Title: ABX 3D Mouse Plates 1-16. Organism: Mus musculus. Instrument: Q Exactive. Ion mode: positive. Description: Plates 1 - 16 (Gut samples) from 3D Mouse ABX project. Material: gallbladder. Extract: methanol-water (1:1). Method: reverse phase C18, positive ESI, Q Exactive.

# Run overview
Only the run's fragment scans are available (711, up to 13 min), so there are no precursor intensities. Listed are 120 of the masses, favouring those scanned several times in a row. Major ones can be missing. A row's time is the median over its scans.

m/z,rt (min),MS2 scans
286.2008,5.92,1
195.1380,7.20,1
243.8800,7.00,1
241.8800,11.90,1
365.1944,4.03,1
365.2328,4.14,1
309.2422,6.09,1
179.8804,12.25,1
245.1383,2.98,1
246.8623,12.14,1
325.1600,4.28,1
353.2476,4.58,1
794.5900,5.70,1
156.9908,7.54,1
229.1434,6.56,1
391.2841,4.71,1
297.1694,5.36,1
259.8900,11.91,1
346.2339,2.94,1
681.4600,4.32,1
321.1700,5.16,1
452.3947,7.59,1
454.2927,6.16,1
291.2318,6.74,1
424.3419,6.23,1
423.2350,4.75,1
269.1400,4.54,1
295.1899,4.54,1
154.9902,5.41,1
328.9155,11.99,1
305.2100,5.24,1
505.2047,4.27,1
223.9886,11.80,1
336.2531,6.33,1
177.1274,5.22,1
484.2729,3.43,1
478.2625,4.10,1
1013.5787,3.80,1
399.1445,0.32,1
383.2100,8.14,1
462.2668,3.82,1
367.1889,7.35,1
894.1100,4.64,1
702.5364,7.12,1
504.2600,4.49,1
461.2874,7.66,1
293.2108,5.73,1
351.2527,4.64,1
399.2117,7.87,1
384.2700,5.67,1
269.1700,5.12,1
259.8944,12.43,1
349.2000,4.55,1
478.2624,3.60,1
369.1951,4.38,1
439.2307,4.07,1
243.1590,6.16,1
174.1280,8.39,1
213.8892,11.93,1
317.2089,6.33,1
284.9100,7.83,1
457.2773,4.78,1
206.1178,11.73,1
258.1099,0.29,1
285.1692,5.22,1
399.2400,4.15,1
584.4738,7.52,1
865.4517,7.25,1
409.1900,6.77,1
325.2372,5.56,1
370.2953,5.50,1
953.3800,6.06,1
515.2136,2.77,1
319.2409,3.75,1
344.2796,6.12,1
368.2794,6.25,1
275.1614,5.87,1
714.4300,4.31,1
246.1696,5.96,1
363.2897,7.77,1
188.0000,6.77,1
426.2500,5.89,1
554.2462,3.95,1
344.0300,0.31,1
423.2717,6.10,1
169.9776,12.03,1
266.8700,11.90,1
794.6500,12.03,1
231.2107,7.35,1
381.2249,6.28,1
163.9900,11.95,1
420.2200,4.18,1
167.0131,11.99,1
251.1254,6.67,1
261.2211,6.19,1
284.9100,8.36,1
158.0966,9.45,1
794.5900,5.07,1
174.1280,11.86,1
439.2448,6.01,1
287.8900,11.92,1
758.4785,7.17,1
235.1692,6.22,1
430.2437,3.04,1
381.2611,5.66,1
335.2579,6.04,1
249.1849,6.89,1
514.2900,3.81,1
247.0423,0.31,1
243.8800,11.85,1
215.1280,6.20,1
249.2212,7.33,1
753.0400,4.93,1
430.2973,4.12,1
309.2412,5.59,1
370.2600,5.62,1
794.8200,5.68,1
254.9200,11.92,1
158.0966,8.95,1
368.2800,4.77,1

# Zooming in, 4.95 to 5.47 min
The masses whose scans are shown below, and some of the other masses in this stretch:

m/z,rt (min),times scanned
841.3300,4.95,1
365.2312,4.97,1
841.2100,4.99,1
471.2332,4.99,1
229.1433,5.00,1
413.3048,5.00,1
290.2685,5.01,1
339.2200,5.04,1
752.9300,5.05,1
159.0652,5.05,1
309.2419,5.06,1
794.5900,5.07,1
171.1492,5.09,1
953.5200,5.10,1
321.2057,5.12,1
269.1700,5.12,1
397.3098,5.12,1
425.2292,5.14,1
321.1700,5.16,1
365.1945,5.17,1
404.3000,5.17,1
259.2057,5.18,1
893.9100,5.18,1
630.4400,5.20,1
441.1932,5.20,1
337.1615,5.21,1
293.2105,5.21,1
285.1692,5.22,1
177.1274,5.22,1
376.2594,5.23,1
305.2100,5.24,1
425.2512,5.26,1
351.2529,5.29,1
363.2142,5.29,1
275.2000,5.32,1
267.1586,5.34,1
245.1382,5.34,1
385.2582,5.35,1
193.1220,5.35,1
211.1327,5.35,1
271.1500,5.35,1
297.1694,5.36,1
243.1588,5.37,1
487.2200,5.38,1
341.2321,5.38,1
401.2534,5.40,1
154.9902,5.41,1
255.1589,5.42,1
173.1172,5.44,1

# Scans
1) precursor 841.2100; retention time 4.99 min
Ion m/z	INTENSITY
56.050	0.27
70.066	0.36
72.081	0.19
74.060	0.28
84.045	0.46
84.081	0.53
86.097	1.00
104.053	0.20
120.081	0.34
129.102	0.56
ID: Fragments with one fitting formula: 129.102 C6H13N2O+, 120.081 C8H10N+, 86.097 C5H12N+, 84.081 C5H10N+, 84.045 C4H6NO+, 74.060 C3H8NO+, 72.081 C4H10N+, 70.066 C4H8N+, 56.050 C3H6N+.

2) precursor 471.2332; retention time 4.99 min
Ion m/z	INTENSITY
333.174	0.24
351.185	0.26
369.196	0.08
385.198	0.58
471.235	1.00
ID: Tentative composition C25H36NaO7+. This scan alone may not settle the call.

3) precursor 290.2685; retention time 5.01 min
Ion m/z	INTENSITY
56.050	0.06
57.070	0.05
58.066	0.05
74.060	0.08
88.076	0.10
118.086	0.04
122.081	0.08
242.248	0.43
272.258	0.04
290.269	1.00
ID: Ion C16H36NO3+, likely [M+H]+ of C16H35NO3; structure open. Estimated probability 0.89.
Ranked candidates for C16H35NO3 [M+H]+: N,N-bis(2-hydroxyethyl)dodecan-1-amine oxide, CCCCCCCCCCCC[N+]([O-])(CCO)CCO (0.49) | other (0.51)
Fragment ions: m/z 56.050 C3H6N+ | m/z 57.070 C4H9+ | m/z 58.066 C3H8N+ | m/z 74.060 C3H8NO+ | m/z 88.076 C4H10NO+ | m/z 118.086 C5H12NO2+ (loss of C11H24O) | m/z 122.081 C4H12NO3+ (loss of C12H24) | m/z 242.248 C15H32NO+ (loss of CH4O2) | m/z 272.258 C16H34NO2+ (loss of H2O) | m/z 290.269 C16H36NO3+ (precursor)

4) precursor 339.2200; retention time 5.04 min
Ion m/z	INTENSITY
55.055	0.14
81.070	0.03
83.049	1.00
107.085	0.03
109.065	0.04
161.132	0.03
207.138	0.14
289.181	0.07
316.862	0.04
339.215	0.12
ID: Fragments with one fitting formula: 83.049 C5H7O+, 55.055 C4H7+. Ranked ion formulas (unconfirmed): C16H35O5S+, score 0.13.

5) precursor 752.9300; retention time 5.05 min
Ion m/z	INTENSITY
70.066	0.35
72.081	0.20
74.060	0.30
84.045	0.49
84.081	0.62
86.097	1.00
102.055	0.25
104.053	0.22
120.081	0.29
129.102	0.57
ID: Fragments with one fitting formula: 129.102 C6H13N2O+, 120.081 C8H10N+, 102.055 C4H8NO2+, 86.097 C5H12N+, 84.081 C5H10N+, 84.045 C4H6NO+, 74.060 C3H8NO+, 72.081 C4H10N+, 70.066 C4H8N+.

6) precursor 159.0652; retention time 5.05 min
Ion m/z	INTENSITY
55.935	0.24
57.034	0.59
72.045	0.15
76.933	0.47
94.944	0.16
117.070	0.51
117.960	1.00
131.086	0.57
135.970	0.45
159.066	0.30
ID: Tentative composition C7H11O4+. This scan alone may not settle the call.

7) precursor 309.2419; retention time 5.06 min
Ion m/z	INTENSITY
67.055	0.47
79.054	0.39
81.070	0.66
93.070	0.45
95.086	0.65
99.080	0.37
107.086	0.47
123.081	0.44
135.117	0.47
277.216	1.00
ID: Likely the lipid FA 18:3;O methyl ester (C19H32O3, [M+H]+). Estimated probability 0.73.
Fragment ions: m/z 67.055 C5H7+ | m/z 79.054 C6H7+ | m/z 81.070 C6H9+ | m/z 93.070 C7H9+ | m/z 95.086 C7H11+ | m/z 99.080 C6H11O+ | m/z 107.086 C8H11+ | m/z 123.081 C8H11O+ (loss of C11H22O2) | m/z 135.117 C10H15+ (loss of C9H18O3) | m/z 277.216 C18H29O2+ (loss of CH4O)

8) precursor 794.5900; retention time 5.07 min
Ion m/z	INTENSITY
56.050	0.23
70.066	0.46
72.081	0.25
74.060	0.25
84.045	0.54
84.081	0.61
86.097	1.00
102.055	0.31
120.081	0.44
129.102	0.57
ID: Fragments with one fitting formula: 129.102 C6H13N2O+, 120.081 C8H10N+, 102.055 C4H8NO2+, 86.097 C5H12N+, 84.081 C5H10N+, 84.045 C4H6NO+, 74.060 C3H8NO+, 72.081 C4H10N+, 70.066 C4H8N+, 56.050 C3H6N+.

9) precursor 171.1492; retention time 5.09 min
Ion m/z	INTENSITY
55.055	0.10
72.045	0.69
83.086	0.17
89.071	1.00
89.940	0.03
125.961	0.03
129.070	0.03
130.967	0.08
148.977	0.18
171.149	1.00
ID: Ion C9H19N2O+, likely [M+H]+ of C9H18N2O; structure open. Estimated probability 0.89.
Ranked candidates for C9H18N2O [M+H]+: 3-Cyclohexyl-1,1-dimethylurea, CN(C)C(=O)NC1CCCCC1 (0.28) | other (0.72)
Fragment ions: m/z 55.055 C4H7+ (loss of C5H12N2O) | m/z 72.045 C3H6NO+ (loss of C6H13N) | m/z 83.086 C6H11+ (loss of C3H8N2O) | m/z 89.071 C3H9N2O+ (loss of C6H10) | m/z 171.149 C9H19N2O+ (precursor)

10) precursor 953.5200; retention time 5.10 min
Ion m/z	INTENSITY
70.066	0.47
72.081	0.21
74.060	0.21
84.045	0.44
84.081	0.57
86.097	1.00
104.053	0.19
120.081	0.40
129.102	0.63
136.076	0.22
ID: Fragments with one fitting formula: 136.076 C8H10NO+, 129.102 C6H13N2O+, 120.081 C8H10N+, 86.097 C5H12N+, 84.081 C5H10N+, 84.045 C4H6NO+, 74.060 C3H8NO+, 72.081 C4H10N+, 70.066 C4H8N+.

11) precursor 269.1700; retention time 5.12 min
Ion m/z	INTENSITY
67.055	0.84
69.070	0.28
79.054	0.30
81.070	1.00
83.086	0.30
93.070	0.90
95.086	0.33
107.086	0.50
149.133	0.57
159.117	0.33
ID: Fragments with one fitting formula: 149.133 C11H17+, 107.086 C8H11+, 95.086 C7H11+, 93.070 C7H9+, 83.086 C6H11+, 81.070 C6H9+, 79.054 C6H7+, 69.070 C5H9+, 67.055 C5H7+. Ranked ion formulas (unconfirmed): C19H22F+, score 0.22.

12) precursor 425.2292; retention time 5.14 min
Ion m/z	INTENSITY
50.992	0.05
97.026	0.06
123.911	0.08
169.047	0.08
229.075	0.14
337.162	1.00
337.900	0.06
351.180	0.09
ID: Tentative composition C21H38KO6+. Another ion of the same compound would help confirm this. Some main peaks are unassigned, so the spectrum may be mixed.

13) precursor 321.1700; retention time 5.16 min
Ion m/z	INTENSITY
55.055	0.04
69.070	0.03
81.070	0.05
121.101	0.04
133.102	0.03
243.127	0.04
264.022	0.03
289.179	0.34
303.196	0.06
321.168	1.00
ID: Ranked ion formulas (unconfirmed): C18H25O5+, score 0.82. The first would be C18H24O5 as [M+H]+. Under C18H25O5+: fragments: 133.102 C10H13+, 121.101 C9H13+, 81.070 C6H9+, 69.070 C5H9+, 55.055 C4H7+.

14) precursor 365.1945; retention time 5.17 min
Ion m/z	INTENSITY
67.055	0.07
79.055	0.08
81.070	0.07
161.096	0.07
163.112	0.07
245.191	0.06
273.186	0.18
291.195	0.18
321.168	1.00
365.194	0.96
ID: Mass differences fit C2H2O3 to 291.195. Fragments with one fitting formula: 163.112 C11H15O+, 161.096 C11H13O+, 81.070 C6H9+, 79.055 C6H7+, 67.055 C5H7+.

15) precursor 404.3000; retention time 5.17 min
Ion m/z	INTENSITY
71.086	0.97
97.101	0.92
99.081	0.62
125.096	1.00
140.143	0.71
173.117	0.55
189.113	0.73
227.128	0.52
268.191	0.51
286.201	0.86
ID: Tentative composition C21H42NO6+. Estimated probability 0.75.
Fragment ions: m/z 71.086 C5H11+ | m/z 97.101 C7H13+ | m/z 99.081 C6H11O+ | m/z 125.096 C8H13O+ | m/z 140.143 C9H18N+ | m/z 173.117 C9H17O3+ | m/z 189.113 C9H17O4+ | m/z 286.201 C15H28NO4+ (loss of C6H14O2)

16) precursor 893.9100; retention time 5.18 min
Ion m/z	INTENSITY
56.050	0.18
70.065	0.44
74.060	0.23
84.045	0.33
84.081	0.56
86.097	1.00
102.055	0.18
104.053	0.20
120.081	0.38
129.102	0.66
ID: Fragments with one fitting formula: 129.102 C6H13N2O+, 120.081 C8H10N+, 102.055 C4H8NO2+, 86.097 C5H12N+, 84.081 C5H10N+, 84.045 C4H6NO+, 74.060 C3H8NO+, 70.065 C4H8N+, 56.050 C3H6N+.

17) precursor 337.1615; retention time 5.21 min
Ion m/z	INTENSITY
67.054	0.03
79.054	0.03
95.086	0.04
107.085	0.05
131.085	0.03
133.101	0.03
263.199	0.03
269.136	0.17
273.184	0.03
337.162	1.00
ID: Fragments with one fitting formula: 133.101 C10H13+, 131.085 C10H11+, 107.085 C8H11+, 95.086 C7H11+, 79.054 C6H7+, 67.054 C5H7+. Ranked ion formulas (unconfirmed): C14H29N2O3S2+, score 0.18.

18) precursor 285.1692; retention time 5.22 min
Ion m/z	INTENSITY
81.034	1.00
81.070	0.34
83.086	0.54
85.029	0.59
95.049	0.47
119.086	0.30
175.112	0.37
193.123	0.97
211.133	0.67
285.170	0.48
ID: Ion C15H25O5+, likely [M+H]+ of C15H24O5; structure open. Estimated probability 0.73.
Ranked candidates for C15H24O5 [M+H]+: O=C(CCCCCCCc1ccco1)OCC(O)CO (in silico) (0.11) | CCC=CCC1C(=O)CCC1CC(=O)OCC(O)CO (0.10) | other (0.79)
Fragment ions: m/z 81.034 C5H5O+ | m/z 81.070 C6H9+ | m/z 83.086 C6H11+ | m/z 85.029 C4H5O2+ | m/z 95.049 C6H7O+ (loss of C9H18O4) | m/z 119.086 C9H11+ (loss of C6H14O5) | m/z 175.112 C12H15O+ | m/z 193.123 C12H17O2+ (loss of C3H8O3) | m/z 211.133 C12H19O3+ (loss of C3H6O2) | m/z 285.170 C15H25O5+ (precursor)

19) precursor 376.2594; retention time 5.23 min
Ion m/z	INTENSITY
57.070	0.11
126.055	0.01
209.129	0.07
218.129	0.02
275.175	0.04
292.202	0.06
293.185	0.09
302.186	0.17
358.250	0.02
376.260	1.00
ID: Likely CC(C)(C)C(=O)Nc1cc(NC(=O)C(C)(C)C)cc(NC(=O)C(C)(C)C)c1 (C21H33N3O3, [M+H]+). Estimated probability 0.75.
Ranked candidates for C21H33N3O3 [M+H]+: CC(C)(C)C(=O)Nc1cc(NC(=O)C(C)(C)C)cc(NC(=O)C(C)(C)C)c1 (0.75) | other (0.25)
Fragment ions: m/z 57.070 C4H9+ from *C(C)(C)C | m/z 126.055 C6H8NO2+ | m/z 209.129 C11H17N2O2+ (loss of C10H17NO) | m/z 218.129 C12H16N3O+ (loss of C9H18O2) | m/z 275.175 C16H23N2O2+ from *c1cc(NC(=O)C(C)(C)C)cc(NC(=O)C(C)(C)C)c1 | m/z 292.202 C16H26N3O2+ from *Nc1cc(NC(=O)C(C)(C)C)cc(NC(=O)C(C)(C)C)c1 | m/z 302.186 C17H24N3O2+ (loss of C4H10O) | m/z 358.250 C21H32N3O2+ (loss of H2O) | m/z 376.260 C21H34N3O3+ (precursor)

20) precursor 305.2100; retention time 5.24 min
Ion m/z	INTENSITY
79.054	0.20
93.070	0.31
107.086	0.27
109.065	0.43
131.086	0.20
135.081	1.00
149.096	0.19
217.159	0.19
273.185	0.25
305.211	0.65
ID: Composition C19H29O3+; not identified further. Estimated probability 0.99.
Ranked candidates for C19H28O3 [M+H]+: CCC#CCC1C(=O)C=CC1CCCCCCCC(=O)OC (0.10) | methyl 12-hexa-1,3-dienoxydodeca-6,9,11-trienoate, CCC=CC=COC=CC=CCC=CCCCCC(=O)OC (0.04) | other (0.86)
Fragment ions: m/z 79.054 C6H7+ | m/z 93.070 C7H9+ | m/z 107.086 C8H11+ (loss of C11H18O3) | m/z 109.065 C7H9O+ (loss of C12H20O2) | m/z 131.086 C10H11+ (loss of C9H18O3) | m/z 135.081 C9H11O+ (loss of C10H18O2) | m/z 149.096 C10H13O+ (loss of C9H16O2) | m/z 217.159 C15H21O+ (loss of C4H8O2) | m/z 273.185 C18H25O2+ (loss of CH4O) | m/z 305.211 C19H29O3+ (precursor)

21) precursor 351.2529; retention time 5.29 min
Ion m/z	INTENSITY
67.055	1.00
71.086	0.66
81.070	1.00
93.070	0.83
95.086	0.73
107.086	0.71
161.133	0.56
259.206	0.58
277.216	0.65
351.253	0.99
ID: Tentatively the lipid MG 18:3;O (C21H36O5, [M+H-H2O]+). Estimated probability 0.65.
Fragment ions: m/z 67.055 C5H7+ | m/z 71.086 C5H11+ | m/z 81.070 C6H9+ | m/z 93.070 C7H9+ | m/z 95.086 C7H11+ | m/z 107.086 C8H11+ | m/z 161.133 C12H17+ (loss of C9H18O4) | m/z 259.206 C18H27O+ (loss of C3H8O3) | m/z 277.216 C18H29O2+ (loss of C3H6O2) | m/z 351.253 C21H35O4+ (precursor)

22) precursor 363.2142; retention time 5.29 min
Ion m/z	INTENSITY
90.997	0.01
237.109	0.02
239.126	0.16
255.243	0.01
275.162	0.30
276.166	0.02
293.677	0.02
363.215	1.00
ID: Ion C19H32NaO5+, likely [M+Na]+ of C19H32O5; structure open. Estimated probability 0.72.
Ranked candidates for C19H32O5 [M+Na]+: CCCC(=O)OCC1(CO)CC(=CCC(C(C)C)C(C)C)C(=O)O1 (0.24) | other (0.76)
Fragment ions: m/z 239.126 C11H20NaO4+ (loss of C8H12O) | m/z 275.162 C15H24NaO3+ (loss of C4H8O2) | m/z 363.215 C19H32NaO5+ (precursor)

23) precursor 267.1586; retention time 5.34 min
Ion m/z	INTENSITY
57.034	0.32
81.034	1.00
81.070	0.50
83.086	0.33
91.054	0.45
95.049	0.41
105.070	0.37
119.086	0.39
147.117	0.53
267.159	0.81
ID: Ion C15H23O4+, likely [M+H]+ of C15H22O4; structure open. Estimated probability 0.75.
Ranked candidates for C15H22O4 [M+H]+: O=C(CCCCCCCc1ccco1)OCC1CO1 (in silico) (0.14) | other (0.86)
Fragment ions: m/z 57.034 C3H5O+ | m/z 81.034 C5H5O+ (loss of C10H18O3) | m/z 81.070 C6H9+ (loss of C9H14O4) | m/z 83.086 C6H11+ (loss of C9H12O4) | m/z 91.054 C7H7+ (loss of C8H16O4) | m/z 95.049 C6H7O+ (loss of C9H16O3) | m/z 105.070 C8H9+ (loss of C7H14O4) | m/z 119.086 C9H11+ (loss of C6H12O4) | m/z 147.117 C11H15+ (loss of C4H8O4) | m/z 267.159 C15H23O4+ (precursor)

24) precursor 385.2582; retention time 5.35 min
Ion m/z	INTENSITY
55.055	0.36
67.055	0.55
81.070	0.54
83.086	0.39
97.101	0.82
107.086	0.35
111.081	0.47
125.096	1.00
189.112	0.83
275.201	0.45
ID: Tentative composition C21H37O6+. Estimated probability 0.89.
Fragment ions: m/z 55.055 C4H7+ | m/z 67.055 C5H7+ | m/z 81.070 C6H9+ | m/z 83.086 C6H11+ | m/z 97.101 C7H13+ | m/z 107.086 C8H11+ | m/z 111.081 C7H11O+ | m/z 125.096 C8H13O+ | m/z 189.112 C9H17O4+ (loss of C12H20O2) | m/z 275.201 C18H27O2+

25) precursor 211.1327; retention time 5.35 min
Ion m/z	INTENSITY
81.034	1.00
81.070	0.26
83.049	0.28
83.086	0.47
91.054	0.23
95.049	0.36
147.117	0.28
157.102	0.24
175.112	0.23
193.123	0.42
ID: Composition C12H19O3+; not identified further. Estimated probability 1.00.
Fragment ions: m/z 81.034 C5H5O+ (loss of C7H14O2) | m/z 81.070 C6H9+ (loss of C6H10O3) | m/z 83.049 C5H7O+ (loss of C7H12O2) | m/z 83.086 C6H11+ (loss of C6H8O3) | m/z 91.054 C7H7+ (loss of C5H12O3) | m/z 95.049 C6H7O+ (loss of C6H12O2) | m/z 147.117 C11H15+ (loss of CH2O2 + H2O) | m/z 157.102 C12H13+ (loss of 3 H2O) | m/z 175.112 C12H15O+ (loss of 2 H2O) | m/z 193.123 C12H17O2+ (loss of H2O)

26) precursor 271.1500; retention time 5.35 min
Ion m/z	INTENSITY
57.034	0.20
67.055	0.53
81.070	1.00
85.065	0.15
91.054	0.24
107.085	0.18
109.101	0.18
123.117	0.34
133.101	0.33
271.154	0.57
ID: Fragments with one fitting formula: 133.101 C10H13+, 109.101 C8H13+, 107.085 C8H11+, 91.054 C7H7+, 85.065 C5H9O+, 81.070 C6H9+, 67.055 C5H7+, 57.034 C3H5O+. Ranked ion formulas (unconfirmed): C9H23N2O7+, score 0.19.

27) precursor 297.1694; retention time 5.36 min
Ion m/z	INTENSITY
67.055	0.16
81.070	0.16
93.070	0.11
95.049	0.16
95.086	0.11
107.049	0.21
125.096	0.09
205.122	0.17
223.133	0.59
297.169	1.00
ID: Composition C16H25O5+; not identified further. This scan alone may not settle the call. Estimated probability 0.92.
Fragment ions: m/z 67.055 C5H7+ | m/z 81.070 C6H9+ | m/z 93.070 C7H9+ | m/z 95.049 C6H7O+ | m/z 95.086 C7H11+ | m/z 107.049 C7H7O+ (loss of C9H18O4) | m/z 125.096 C8H13O+ (loss of C8H12O4) | m/z 205.122 C13H17O2+ (loss of C3H8O3) | m/z 223.133 C13H19O3+ (loss of C3H6O2) | m/z 297.169 C16H25O5+ (precursor)

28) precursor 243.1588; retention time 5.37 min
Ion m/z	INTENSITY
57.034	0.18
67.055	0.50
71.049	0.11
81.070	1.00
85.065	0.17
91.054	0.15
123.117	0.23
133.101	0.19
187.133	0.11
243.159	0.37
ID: Composition C13H23O4+; not identified further. Estimated probability 1.00.
Ranked candidates for C13H22O4 [M+H]+: O=C(CCCCCCCC1CO1)OCC1CO1 (in silico) (0.08) | other (0.92)
Fragment ions: m/z 57.034 C3H5O+ (loss of C10H18O3) | m/z 67.055 C5H7+ (loss of C8H16O4) | m/z 71.049 C4H7O+ (loss of C9H16O3) | m/z 81.070 C6H9+ (loss of C7H14O4) | m/z 85.065 C5H9O+ (loss of C8H14O3) | m/z 91.054 C7H7+ | m/z 123.117 C9H15+ (loss of C4H8O4) | m/z 133.101 C10H13+ | m/z 187.133 C10H19O3+ (loss of C3H4O) | m/z 243.159 C13H23O4+ (precursor)

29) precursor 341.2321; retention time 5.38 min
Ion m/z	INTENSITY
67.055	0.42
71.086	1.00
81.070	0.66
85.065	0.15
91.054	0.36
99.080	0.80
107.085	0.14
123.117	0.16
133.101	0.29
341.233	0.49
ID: Composition C19H33O5+; not identified further. Another ion of the same compound would help confirm this. Estimated probability 0.97.
Fragment ions: m/z 67.055 C5H7+ | m/z 71.086 C5H11+ | m/z 81.070 C6H9+ | m/z 85.065 C5H9O+ | m/z 91.054 C7H7+ | m/z 99.080 C6H11O+ | m/z 107.085 C8H11+ | m/z 123.117 C9H15+ | m/z 133.101 C10H13+ | m/z 341.233 C19H33O5+ (precursor)

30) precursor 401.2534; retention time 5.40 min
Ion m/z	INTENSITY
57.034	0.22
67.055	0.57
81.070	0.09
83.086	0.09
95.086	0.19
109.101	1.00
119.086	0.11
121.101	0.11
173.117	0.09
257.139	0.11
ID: Ion C21H37O7+, likely [M+H]+ of C21H36O7; structure open. Estimated probability 0.77.
Fragment ions: m/z 57.034 C3H5O+ | m/z 67.055 C5H7+ | m/z 81.070 C6H9+ | m/z 83.086 C6H11+ | m/z 95.086 C7H11+ | m/z 109.101 C8H13+ | m/z 119.086 C9H11+ | m/z 121.101 C9H13+ | m/z 173.117 C9H17O3+ | m/z 257.139 C13H21O5+ (loss of C8H16O2)

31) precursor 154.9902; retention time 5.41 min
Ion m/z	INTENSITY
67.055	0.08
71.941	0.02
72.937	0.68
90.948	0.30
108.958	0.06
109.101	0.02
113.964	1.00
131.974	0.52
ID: Reads as inorganic or metal-containing ion. Estimated probability 0.80.

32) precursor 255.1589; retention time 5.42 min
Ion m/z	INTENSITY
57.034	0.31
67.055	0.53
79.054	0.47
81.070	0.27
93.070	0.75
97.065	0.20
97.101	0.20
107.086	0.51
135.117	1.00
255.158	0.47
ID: Ion C14H23O4+, likely [M+H]+ of C14H22O4; structure open. Estimated probability 0.72.
Fragment ions: m/z 57.034 C3H5O+ (loss of C11H18O3) | m/z 67.055 C5H7+ (loss of C9H16O4) | m/z 79.054 C6H7+ (loss of C8H16O4) | m/z 81.070 C6H9+ (loss of C8H14O4) | m/z 93.070 C7H9+ (loss of C7H14O4) | m/z 97.065 C6H9O+ (loss of C8H14O3) | m/z 97.101 C7H13+ (loss of C7H10O4) | m/z 107.086 C8H11+ (loss of C6H12O4) | m/z 135.117 C10H15+ (loss of C4H8O4) | m/z 255.158 C14H23O4+ (precursor)

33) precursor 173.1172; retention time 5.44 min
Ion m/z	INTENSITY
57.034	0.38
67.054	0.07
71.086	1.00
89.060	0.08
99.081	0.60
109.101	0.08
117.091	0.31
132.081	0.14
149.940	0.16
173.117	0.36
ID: Composition C9H17O3+; not identified further. Estimated probability 1.00.
Ranked candidates: [(2R)-2,3-dihydroxypropyl] hexanoate, CCCCCC(=O)OCC(O)CO as [M+H-H2O]+ (0.28) | oxiran-2-ylmethyl hexanoate, CCCCCC(=O)OCC1CO1 as [M+H]+ (0.07) | other (0.65)
Fragment ions: m/z 57.034 C3H5O+ (loss of C6H12O2) | m/z 67.054 C5H7+ (loss of C4H10O3) | m/z 71.086 C5H11+ (loss of C4H6O3) | m/z 89.060 C4H9O2+ (loss of C5H8O) | m/z 99.081 C6H11O+ (loss of C3H6O2) | m/z 109.101 C8H13+ (loss of CH2O2 + H2O) | m/z 117.091 C6H13O2+ (loss of C3H4O) | m/z 173.117 C9H17O3+ (precursor)

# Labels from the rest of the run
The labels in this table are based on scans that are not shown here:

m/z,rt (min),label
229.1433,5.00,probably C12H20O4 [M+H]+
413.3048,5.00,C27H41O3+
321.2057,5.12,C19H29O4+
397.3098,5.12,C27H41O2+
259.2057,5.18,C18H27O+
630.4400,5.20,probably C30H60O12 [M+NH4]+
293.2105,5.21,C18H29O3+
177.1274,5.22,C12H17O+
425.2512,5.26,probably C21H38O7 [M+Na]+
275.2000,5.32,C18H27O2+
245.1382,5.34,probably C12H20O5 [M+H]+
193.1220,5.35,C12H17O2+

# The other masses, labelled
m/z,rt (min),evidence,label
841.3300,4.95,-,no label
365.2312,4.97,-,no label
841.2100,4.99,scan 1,no label
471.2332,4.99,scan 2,tentatively C25H36NaO7+
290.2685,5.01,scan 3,probably C16H35NO3 [M+H]+
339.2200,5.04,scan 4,no label
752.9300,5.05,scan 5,no label
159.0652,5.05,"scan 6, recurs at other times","tentatively C7H11O4+ (perhaps background, or a peak's tail)"
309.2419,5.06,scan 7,"likely FA 18:3;O methyl ester, C19H32O3 [M+H]+"
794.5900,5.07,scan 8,no label
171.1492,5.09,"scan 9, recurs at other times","probably C9H18N2O [M+H]+ (perhaps background, or a peak's tail)"
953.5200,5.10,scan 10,no label
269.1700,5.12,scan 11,no label
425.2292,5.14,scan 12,tentatively C21H38KO6+ (the spectrum may be mixed)
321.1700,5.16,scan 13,no label
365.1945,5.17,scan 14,no label
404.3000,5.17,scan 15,tentatively C21H42NO6+
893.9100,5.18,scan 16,no label
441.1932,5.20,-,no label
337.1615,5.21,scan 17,no label
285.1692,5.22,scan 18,probably C15H24O5 [M+H]+
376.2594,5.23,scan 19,"likely CC(C)(C)C(=O)Nc1cc(NC(=O)C(C)(C)C)cc(NC(=O)C(C)(C)C)c1, C21H33N3O3 [M+H]+, usually a lab contaminant"
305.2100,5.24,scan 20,C19H29O3+
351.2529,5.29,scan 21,"tentatively MG 18:3;O, C21H36O5 [M+H-H2O]+"
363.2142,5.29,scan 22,probably C19H32O5 [M+Na]+
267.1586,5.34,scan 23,probably C15H22O4 [M+H]+
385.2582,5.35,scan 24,tentatively C21H37O6+
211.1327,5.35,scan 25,C12H19O3+
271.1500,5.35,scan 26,no label
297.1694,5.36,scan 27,probably C16H25O5+
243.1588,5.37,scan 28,C13H23O4+
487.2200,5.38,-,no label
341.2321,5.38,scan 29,probably C19H33O5+
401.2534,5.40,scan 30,probably C21H36O7 [M+H]+
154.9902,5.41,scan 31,probably an inorganic or metal-containing ion
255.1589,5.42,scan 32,probably C14H22O4 [M+H]+
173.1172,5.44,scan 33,C9H17O3+